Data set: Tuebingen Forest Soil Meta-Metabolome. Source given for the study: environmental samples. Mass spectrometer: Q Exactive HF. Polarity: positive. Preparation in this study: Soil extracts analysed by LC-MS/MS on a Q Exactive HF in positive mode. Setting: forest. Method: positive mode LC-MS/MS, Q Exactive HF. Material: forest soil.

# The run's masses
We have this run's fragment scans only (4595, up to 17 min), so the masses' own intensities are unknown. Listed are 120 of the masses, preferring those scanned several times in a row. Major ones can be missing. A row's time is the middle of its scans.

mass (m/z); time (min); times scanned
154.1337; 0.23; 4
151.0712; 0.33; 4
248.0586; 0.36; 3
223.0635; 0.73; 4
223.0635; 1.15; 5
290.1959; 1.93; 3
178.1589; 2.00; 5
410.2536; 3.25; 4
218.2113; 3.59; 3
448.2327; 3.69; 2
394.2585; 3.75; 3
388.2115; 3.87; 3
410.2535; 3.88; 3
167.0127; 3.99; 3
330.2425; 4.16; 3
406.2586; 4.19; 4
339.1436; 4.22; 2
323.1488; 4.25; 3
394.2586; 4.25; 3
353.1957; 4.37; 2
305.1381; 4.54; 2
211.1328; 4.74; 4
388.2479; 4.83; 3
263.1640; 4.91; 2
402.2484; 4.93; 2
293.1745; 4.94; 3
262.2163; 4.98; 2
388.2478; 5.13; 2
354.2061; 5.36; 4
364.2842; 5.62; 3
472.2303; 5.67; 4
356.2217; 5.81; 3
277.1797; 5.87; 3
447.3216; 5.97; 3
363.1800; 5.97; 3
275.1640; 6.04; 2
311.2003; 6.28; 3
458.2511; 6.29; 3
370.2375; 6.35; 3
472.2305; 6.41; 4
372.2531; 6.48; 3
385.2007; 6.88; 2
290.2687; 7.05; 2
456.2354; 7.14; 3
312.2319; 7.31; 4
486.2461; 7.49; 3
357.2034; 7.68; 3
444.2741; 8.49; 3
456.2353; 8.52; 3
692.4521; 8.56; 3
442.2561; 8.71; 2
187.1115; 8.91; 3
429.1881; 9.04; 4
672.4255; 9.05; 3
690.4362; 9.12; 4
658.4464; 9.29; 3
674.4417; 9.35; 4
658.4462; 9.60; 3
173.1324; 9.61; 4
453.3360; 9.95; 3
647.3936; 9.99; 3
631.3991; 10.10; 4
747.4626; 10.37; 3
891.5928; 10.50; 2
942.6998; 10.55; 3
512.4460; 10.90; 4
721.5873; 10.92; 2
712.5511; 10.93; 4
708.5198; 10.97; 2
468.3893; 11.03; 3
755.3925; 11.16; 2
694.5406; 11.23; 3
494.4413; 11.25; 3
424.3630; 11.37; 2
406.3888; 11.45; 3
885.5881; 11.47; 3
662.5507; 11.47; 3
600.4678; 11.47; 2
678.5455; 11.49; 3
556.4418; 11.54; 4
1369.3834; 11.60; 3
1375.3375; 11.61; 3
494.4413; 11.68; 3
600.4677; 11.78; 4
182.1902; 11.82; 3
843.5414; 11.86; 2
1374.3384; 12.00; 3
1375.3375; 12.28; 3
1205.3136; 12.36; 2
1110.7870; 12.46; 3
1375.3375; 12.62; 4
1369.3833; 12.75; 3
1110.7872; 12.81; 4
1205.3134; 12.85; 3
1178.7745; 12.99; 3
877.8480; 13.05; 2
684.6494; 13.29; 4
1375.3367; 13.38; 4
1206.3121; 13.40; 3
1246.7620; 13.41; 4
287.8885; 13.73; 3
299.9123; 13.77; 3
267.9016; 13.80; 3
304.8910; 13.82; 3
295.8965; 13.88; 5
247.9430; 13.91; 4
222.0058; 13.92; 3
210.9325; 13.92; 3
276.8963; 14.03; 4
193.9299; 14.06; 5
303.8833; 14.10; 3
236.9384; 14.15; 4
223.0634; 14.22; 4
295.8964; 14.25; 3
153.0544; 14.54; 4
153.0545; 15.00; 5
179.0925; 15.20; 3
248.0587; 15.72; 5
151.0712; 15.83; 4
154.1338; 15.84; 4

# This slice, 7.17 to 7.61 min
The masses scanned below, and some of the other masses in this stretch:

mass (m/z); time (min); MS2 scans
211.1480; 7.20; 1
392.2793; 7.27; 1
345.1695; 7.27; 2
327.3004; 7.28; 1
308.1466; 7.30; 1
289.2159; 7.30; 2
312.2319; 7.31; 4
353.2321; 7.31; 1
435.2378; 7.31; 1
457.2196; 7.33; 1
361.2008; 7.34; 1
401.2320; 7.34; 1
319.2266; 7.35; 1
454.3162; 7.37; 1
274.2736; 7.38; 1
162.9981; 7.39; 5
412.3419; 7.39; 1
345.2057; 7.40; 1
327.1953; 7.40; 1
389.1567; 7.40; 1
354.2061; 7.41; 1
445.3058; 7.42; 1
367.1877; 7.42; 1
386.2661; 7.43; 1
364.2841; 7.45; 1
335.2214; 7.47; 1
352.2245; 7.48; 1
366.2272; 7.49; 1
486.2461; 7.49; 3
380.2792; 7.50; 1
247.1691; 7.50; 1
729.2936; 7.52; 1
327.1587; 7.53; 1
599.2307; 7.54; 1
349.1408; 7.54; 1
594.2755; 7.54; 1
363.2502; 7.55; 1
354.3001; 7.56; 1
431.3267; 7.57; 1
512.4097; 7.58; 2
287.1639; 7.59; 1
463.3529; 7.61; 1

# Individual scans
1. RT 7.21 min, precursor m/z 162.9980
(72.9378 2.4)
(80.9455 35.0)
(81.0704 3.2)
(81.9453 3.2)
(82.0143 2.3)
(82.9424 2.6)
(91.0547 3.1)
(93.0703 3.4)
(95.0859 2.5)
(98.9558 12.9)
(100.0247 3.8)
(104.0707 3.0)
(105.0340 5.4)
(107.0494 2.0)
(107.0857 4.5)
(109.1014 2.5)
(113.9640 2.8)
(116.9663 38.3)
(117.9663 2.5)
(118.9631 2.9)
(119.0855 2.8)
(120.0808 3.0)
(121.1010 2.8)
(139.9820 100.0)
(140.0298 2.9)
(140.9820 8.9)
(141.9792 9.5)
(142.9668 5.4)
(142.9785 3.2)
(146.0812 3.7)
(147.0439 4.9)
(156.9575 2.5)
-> Reads as inorganic or metal-containing ion.

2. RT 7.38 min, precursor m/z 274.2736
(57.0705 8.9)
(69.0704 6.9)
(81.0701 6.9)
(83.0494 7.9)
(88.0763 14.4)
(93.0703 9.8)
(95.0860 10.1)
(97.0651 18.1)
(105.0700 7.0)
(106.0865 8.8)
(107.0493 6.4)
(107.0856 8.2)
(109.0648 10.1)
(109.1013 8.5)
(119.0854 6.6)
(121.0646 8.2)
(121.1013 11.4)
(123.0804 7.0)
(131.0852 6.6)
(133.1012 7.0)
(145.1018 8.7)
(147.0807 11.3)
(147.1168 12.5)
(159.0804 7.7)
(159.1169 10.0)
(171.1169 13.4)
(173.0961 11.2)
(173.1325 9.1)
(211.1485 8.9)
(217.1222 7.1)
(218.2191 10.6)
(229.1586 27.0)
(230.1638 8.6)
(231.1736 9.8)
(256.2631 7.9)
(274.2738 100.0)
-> Best ion formula, uncertain: C16H36NO2+.

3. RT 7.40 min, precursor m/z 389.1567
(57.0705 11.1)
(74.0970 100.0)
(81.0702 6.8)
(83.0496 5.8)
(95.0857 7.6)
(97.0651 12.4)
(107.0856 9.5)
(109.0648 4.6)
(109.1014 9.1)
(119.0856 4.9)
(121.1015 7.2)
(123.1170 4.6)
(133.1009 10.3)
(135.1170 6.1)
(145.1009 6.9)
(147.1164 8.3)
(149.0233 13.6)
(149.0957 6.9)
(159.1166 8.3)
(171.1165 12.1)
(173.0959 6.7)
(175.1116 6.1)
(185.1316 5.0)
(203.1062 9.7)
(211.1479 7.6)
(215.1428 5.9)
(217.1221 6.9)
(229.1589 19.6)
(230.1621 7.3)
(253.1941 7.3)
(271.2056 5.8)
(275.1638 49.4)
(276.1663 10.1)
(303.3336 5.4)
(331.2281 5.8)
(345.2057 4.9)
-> Best ion formula, uncertain: C19H26NaO7+. This ion alone may not settle the call.
Peak assignments: 57.0705 = C4H9+; 81.0702 = C6H9+; 83.0496 = C5H7O+; 95.0857 = C7H11+; 97.0651 = C6H9O+; 107.0856 = C8H11+; 109.0648 = C7H9O+; 109.1014 = C8H13+; 119.0856 = C9H11+; 123.1170 = C9H15+; 149.0233 = C8H5O3+; 149.0957 = C10H13O+; 173.0959 = C12H13O+; 175.1116 = C12H15O+; 203.1062 = C13H15O2+; 211.1479 = C16H19+; 215.1428 = C15H19O+; 217.1221 = C14H17O2+; 229.1589 = C16H21O+; 275.1638 = C17H23O3+

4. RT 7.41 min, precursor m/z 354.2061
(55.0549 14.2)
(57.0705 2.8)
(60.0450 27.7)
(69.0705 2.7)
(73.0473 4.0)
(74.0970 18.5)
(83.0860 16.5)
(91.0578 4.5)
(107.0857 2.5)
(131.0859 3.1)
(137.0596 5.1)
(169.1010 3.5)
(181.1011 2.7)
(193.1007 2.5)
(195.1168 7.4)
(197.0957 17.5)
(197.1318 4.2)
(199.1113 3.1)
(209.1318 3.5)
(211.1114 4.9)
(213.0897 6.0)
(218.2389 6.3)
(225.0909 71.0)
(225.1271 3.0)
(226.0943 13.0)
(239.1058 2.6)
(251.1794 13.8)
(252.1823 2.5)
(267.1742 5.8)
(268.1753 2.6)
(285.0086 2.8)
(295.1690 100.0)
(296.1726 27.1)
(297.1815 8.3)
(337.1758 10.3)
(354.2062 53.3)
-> Best ion formula, uncertain: C22H28NO3+.
Peak assignments: 55.0549 = C4H7+; 60.0450 = C2H6NO+; 74.0970 = C4H12N+; 83.0860 = C6H11+; 137.0596 = C8H9O2+; 195.1168 = C15H15+; 197.0957 = C14H13O+; 197.1318 = C15H17+; 211.1114 = C15H15O+; 225.0909 = C15H13O2+; 251.1794 = C19H23+; 267.1742 = C19H23O+ loss of C3H5NO2; 295.1690 = C20H23O2+ loss of C2H5NO; 354.2062 = C22H28NO3+ precursor

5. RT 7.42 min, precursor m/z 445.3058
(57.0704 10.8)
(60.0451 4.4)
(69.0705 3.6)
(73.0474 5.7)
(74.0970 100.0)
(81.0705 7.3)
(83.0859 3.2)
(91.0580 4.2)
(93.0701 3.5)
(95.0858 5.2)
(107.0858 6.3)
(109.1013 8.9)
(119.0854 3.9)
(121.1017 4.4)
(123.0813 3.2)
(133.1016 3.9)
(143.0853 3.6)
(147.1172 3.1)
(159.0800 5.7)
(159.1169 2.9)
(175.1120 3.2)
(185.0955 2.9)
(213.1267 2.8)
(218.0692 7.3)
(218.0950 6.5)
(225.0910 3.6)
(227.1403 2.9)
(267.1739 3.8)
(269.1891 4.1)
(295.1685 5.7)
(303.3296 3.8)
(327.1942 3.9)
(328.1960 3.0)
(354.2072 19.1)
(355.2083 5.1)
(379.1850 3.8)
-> Best ion formula, uncertain: C26H41N2O4+.
Peak assignments: 57.0704 = C4H9+; 60.0451 = C2H6NO+; 74.0970 = C4H12N+; 81.0705 = C6H9+; 95.0858 = C7H11+; 107.0858 = C8H11+; 109.1013 = C8H13+; 159.0800 = C11H11O+

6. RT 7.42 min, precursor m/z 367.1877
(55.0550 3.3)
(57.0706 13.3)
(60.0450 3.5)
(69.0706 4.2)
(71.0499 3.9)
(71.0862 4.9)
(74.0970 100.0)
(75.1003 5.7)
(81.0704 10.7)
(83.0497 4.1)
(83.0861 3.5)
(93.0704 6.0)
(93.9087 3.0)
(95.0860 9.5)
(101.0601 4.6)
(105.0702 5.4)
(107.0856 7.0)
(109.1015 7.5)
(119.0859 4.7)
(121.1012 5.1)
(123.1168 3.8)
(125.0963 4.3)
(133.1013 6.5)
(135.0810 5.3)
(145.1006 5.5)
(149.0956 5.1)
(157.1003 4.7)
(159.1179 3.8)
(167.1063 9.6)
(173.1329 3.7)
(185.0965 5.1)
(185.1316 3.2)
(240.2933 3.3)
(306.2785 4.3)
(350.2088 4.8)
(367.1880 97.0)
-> The ion is C21H28NaO4+. This ion alone may not settle the call.

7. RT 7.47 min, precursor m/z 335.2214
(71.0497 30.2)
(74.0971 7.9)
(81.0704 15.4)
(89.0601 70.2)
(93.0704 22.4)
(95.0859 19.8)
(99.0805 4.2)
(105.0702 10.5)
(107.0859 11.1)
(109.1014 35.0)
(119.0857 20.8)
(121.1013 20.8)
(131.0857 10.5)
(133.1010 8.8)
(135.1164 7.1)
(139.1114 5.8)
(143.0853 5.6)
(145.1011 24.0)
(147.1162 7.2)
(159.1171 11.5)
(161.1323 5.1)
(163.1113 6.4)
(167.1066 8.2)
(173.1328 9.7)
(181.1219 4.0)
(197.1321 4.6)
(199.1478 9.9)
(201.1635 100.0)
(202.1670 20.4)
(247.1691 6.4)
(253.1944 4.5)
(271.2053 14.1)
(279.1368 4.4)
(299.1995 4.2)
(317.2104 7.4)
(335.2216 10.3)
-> Likely formula C20H30O4 ([M+H]+, ion C20H31O4+).
Possible structures for C20H30O4 [M+H]+ (probability): CC(C)C1(O)C=C2C(=O)CC3C(C)(C(=O)O)CCCC3(C)C2CC1 (0.08); CC1(C(=O)O)CCCC2(C)C3CC4OC(C)(C)C4(O)C=C3CCC12 (0.04); none of these (0.88)
Peak assignments: 71.0497 = C4H7O+; 81.0704 = C6H9+; 93.0704 = C7H9+; 95.0859 = C7H11+; 99.0805 = C6H11O+; 105.0702 = C8H9+; 107.0859 = C8H11+; 109.1014 = C8H13+; 119.0857 = C9H11+; 139.1114 = C9H15O+; 143.0853 = C11H11+; 161.1323 = C12H17+; 163.1113 = C11H15O+; 167.1066 = C10H15O2+; 181.1219 = C11H17O2+; 199.1478 = C15H19+; 201.1635 = C15H21+; 247.1691 = C16H23O2+ loss of C4H8O2; 253.1944 = C19H25+; 271.2053 = C19H27O+ loss of CH2O2 + H2O; 317.2104 = C20H29O3+ loss of H2O; 335.2216 = C20H31O4+ precursor

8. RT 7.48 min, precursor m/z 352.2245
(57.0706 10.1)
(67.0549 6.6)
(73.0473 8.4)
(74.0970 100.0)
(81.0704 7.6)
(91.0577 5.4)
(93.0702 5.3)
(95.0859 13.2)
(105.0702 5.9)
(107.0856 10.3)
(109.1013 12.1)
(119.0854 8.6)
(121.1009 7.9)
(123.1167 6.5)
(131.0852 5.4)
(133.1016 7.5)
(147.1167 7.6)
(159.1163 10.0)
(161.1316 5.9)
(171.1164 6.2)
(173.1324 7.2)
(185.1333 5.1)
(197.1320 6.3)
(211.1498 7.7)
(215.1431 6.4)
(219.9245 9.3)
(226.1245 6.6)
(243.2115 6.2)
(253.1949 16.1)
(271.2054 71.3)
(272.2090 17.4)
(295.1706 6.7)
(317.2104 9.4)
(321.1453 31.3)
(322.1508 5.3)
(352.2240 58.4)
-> Best ion formula, uncertain: C21H31NNaO2+. This ion alone may not settle the call.
Peak assignments: 57.0706 = C4H9+; 67.0549 = C5H7+; 74.0970 = C4H12N+; 81.0704 = C6H9+; 93.0702 = C7H9+; 95.0859 = C7H11+; 105.0702 = C8H9+; 107.0856 = C8H11+; 109.1013 = C8H13+; 119.0854 = C9H11+; 123.1167 = C9H15+; 185.1333 = C14H17+; 197.1320 = C15H17+; 215.1431 = C15H19O+; 243.2115 = C18H27+; 253.1949 = C19H25+ loss of C2H6NNaO2; 271.2054 = C19H27O+ loss of C2H4NNaO; 352.2240 = C21H31NNaO2+ precursor

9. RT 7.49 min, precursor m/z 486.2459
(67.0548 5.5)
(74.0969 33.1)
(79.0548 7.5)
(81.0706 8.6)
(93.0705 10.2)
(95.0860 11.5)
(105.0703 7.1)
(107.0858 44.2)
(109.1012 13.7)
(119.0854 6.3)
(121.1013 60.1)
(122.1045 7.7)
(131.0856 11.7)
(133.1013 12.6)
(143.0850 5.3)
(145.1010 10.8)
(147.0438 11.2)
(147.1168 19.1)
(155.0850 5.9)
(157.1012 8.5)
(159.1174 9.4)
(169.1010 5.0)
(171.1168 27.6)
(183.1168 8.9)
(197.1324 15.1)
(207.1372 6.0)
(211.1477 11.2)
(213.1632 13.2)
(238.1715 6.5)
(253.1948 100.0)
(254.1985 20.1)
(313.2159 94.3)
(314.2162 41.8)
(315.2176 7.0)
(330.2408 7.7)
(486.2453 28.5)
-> By mass alone: 169.1010 C13H13+, 157.1012 C12H13+, 119.0854 C9H11+, 109.1012 C8H13+, 107.0858 C8H11+, 105.0703 C8H9+, 95.0860 C7H11+, 74.0969 C4H12N+.

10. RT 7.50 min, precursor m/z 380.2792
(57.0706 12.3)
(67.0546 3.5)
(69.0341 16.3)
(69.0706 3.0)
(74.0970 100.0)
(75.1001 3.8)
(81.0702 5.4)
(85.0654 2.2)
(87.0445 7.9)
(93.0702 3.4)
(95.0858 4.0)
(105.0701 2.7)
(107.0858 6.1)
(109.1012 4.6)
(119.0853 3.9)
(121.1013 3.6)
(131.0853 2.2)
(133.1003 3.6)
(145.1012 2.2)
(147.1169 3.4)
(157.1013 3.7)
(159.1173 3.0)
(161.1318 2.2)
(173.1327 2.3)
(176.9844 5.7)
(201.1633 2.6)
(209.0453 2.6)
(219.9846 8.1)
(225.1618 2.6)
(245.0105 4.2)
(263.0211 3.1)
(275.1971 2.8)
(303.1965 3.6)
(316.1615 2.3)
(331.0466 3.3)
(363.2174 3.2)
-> The ion is C22H38NO4+.
Peak assignments: 57.0706 = C4H9+; 69.0341 = C4H5O+; 74.0970 = C4H12N+; 81.0702 = C6H9+; 87.0445 = C4H7O2+; 107.0858 = C8H11+; 109.1012 = C8H13+

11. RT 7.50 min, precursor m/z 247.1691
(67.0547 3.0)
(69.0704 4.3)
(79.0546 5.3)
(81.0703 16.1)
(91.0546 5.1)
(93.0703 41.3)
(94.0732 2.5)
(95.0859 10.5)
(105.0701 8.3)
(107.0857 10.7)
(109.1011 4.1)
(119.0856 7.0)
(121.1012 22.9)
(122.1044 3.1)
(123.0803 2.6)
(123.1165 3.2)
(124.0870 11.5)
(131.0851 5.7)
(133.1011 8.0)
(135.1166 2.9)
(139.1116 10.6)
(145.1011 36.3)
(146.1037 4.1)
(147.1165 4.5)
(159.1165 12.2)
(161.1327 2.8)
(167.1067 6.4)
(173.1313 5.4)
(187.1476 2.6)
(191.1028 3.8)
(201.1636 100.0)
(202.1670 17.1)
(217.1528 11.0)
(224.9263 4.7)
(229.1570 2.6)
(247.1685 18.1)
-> Likely formula C16H22O2 ([M+H]+, ion C16H23O2+).
Peak assignments: 69.0704 = C5H9+; 79.0546 = C6H7+; 81.0703 = C6H9+; 91.0546 = C7H7+; 93.0703 = C7H9+; 95.0859 = C7H11+; 105.0701 = C8H9+; 107.0857 = C8H11+; 109.1011 = C8H13+; 119.0856 = C9H11+; 139.1116 = C9H15O+; 167.1067 = C10H15O2+ loss of C6H8; 201.1636 = C15H21+ loss of CH2O2; 247.1685 = C16H23O2+ precursor

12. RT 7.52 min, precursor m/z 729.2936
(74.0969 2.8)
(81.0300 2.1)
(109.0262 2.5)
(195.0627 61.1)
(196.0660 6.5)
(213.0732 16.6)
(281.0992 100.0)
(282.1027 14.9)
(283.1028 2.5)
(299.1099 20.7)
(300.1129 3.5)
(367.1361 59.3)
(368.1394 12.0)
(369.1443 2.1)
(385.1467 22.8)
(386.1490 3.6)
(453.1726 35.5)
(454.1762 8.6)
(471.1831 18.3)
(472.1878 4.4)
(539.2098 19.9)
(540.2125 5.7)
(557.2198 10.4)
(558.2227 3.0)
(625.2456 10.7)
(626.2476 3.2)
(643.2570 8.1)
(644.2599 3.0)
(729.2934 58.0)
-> Likely formula C32H50O17 ([M+Na]+, ion C32H50NaO17+). Class: Carboxylic acids and derivatives.
Possible structures for C32H50O17 [M+Na]+ (probability): CC(O)CC(=O)OC(C)CC(=O)OC(C)CC(=O)OC(C)CC(=O)OC(C)CC(=O)OC(C)CC(=O)OC(C)CC(=O)OC(C)CC(=O)O (in silico) (0.23); none of these (0.77)
Peak assignments: 195.0627 = C8H12NaO4+; 213.0732 = C8H14NaO5+; 281.0992 = C12H18NaO6+; 299.1099 = C12H20NaO7+; 367.1361 = C16H24NaO8+; 385.1467 = C16H26NaO9+; 453.1726 = C20H30NaO10+; 471.1831 = C20H32NaO11+; 539.2098 = C24H36NaO12+; 557.2198 = C24H38NaO13+; 625.2456 = C28H42NaO14+; 643.2570 = C28H44NaO15+ loss of C4H6O2; 729.2934 = C32H50NaO17+ precursor

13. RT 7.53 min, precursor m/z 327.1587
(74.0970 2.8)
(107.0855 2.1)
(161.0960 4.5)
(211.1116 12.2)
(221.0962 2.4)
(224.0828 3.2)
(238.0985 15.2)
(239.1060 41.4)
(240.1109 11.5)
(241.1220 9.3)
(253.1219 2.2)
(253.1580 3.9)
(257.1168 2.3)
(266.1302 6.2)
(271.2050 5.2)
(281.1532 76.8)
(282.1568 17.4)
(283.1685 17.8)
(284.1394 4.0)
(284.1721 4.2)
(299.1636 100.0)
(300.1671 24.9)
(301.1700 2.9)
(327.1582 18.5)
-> The ion is C20H23O4+.
Possible structures for C20H22O4 [M+H]+ (probability): triptonolide, CC(C)c1ccc2c(c1O)C(=O)CC1C3=C(CCC21C)C(=O)OC3 (0.24); CC(C)C1=CC2=CC3OC(=O)C4(C)CCC=C(C2=C(O)C1=O)C34C (0.11); CC(C)c1cc2c(cc1O)C1(C)CCCC3(C)C(=O)OC(=C31)C2=O (0.09); Triptoquinonide, CC(C)C1=CC(=O)C2=C(CCC3C4=C(CCC23C)C(=O)OC4)C1=O (0.05); none of these (0.51)
Peak assignments: 161.0960 = C11H13O+; 211.1116 = C15H15O+; 238.0985 = C16H14O2+•; 239.1060 = C16H15O2+ loss of C4H8O2; 241.1220 = C16H17O2+ loss of C4H6O2; 281.1532 = C19H21O2+ loss of CH2O2; 283.1685 = C19H23O2+ loss of CO2; 299.1636 = C19H23O3+ loss of CO; 327.1582 = C20H23O4+ precursor

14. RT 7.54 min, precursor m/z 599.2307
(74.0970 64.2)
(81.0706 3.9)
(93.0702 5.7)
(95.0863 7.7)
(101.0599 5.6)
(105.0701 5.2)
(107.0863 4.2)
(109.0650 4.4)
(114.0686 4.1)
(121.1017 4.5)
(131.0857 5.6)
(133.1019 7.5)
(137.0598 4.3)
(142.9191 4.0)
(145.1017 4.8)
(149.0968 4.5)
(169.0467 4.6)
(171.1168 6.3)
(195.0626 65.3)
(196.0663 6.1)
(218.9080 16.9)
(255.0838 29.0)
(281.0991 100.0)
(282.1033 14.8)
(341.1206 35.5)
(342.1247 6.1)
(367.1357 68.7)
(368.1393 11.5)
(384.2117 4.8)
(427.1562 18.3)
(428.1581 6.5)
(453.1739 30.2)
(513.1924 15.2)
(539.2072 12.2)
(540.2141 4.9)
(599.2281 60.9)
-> Mass differences fit C6H10O4 to 453.1739. By mass alone: 105.0701 C8H9+, 101.0599 C5H9O2+, 93.0702 C7H9+.

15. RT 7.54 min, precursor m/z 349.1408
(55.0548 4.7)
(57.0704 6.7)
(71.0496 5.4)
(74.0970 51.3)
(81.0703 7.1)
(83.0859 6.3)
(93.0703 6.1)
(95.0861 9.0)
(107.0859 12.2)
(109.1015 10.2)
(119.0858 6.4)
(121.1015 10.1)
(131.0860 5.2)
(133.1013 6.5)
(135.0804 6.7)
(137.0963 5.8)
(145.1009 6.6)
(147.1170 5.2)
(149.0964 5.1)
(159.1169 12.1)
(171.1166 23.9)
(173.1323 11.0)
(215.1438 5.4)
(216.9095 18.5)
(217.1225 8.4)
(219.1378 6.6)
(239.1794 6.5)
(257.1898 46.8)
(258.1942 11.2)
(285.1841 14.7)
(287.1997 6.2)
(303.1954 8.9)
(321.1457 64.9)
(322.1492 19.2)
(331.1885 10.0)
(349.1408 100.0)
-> The ion is C20H22NaO4+. This ion alone may not settle the call.
Peak assignments: 55.0548 = C4H7+; 57.0704 = C4H9+; 71.0496 = C4H7O+; 81.0703 = C6H9+; 83.0859 = C6H11+; 93.0703 = C7H9+; 95.0861 = C7H11+; 107.0859 = C8H11+; 109.1015 = C8H13+; 119.0858 = C9H11+; 135.0804 = C9H11O+; 137.0963 = C9H13O+; 149.0964 = C10H13O+; 215.1438 = C15H19O+; 217.1225 = C14H17O2+; 219.1378 = C14H19O2+; 321.1457 = C19H22NaO3+ loss of CO; 349.1408 = C20H22NaO4+ precursor

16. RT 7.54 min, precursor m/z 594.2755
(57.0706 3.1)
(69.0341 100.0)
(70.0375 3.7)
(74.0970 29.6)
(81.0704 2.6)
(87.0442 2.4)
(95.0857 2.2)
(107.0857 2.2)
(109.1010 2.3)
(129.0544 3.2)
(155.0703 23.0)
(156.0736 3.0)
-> Best ion formula, uncertain: C26H44NO14+.
Peak assignments: 69.0341 = C4H5O+; 155.0703 = C8H11O3+

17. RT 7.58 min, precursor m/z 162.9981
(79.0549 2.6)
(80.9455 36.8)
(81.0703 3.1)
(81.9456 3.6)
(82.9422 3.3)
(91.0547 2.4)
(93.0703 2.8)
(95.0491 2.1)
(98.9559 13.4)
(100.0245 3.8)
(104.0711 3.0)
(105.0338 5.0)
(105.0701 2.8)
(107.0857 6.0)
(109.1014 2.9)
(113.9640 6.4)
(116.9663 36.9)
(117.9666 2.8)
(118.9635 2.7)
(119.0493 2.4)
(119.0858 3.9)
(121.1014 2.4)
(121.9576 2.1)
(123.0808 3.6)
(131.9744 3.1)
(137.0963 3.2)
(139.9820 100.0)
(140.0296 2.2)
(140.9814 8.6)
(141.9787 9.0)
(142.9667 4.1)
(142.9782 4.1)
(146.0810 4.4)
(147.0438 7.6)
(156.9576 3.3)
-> Reads as inorganic or metal-containing ion.

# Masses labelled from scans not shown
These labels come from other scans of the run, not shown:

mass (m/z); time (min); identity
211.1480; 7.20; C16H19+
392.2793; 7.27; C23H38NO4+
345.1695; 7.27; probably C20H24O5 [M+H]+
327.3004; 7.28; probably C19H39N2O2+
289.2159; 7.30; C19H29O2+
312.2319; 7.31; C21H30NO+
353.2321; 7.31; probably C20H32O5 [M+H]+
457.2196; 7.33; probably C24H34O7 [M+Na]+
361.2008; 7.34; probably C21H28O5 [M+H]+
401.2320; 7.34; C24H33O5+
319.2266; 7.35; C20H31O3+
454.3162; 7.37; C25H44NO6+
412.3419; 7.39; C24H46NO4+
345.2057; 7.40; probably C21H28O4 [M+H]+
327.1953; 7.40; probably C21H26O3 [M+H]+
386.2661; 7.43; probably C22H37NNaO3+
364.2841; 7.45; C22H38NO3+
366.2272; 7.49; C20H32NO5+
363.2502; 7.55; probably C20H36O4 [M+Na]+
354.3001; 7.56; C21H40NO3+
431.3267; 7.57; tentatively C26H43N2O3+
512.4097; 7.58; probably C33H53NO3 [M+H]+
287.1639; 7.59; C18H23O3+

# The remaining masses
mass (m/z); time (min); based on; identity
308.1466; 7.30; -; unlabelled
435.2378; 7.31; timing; probably [M+H]+ of the molecule that gives 457.2196 (C24H34O7)
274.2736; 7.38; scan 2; tentatively C16H36NO2+
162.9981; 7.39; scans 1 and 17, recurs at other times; probably an inorganic or metal-containing ion (perhaps background, or a peak's tail)
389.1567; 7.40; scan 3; tentatively C19H26NaO7+
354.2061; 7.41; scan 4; tentatively C22H28NO3+
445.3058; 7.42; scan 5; tentatively C26H41N2O4+
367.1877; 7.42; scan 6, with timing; probably [M+Na]+ of the molecule that gives 345.2057 (C21H28O4)
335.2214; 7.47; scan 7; probably C20H30O4 [M+H]+
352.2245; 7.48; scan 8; tentatively C21H31NNaO2+
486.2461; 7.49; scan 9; unlabelled
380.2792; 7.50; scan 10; C22H38NO4+
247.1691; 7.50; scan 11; probably C16H22O2 [M+H]+
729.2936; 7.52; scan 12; probably C32H50O17 [M+Na]+
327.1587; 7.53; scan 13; C20H23O4+
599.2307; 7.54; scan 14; unlabelled
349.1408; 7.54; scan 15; probably C20H22NaO4+
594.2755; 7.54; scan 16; tentatively C26H44NO14+
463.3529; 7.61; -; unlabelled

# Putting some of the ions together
- At 7.33 min, 2 masses probably come from one molecule, C24H34O7: 457.2196 [M+Na]+ and 435.2378 [M+H]+.
- At 7.40 min, 2 masses probably come from one molecule, C21H28O4: 345.2057 [M+H]+ and 367.1877 [M+Na]+.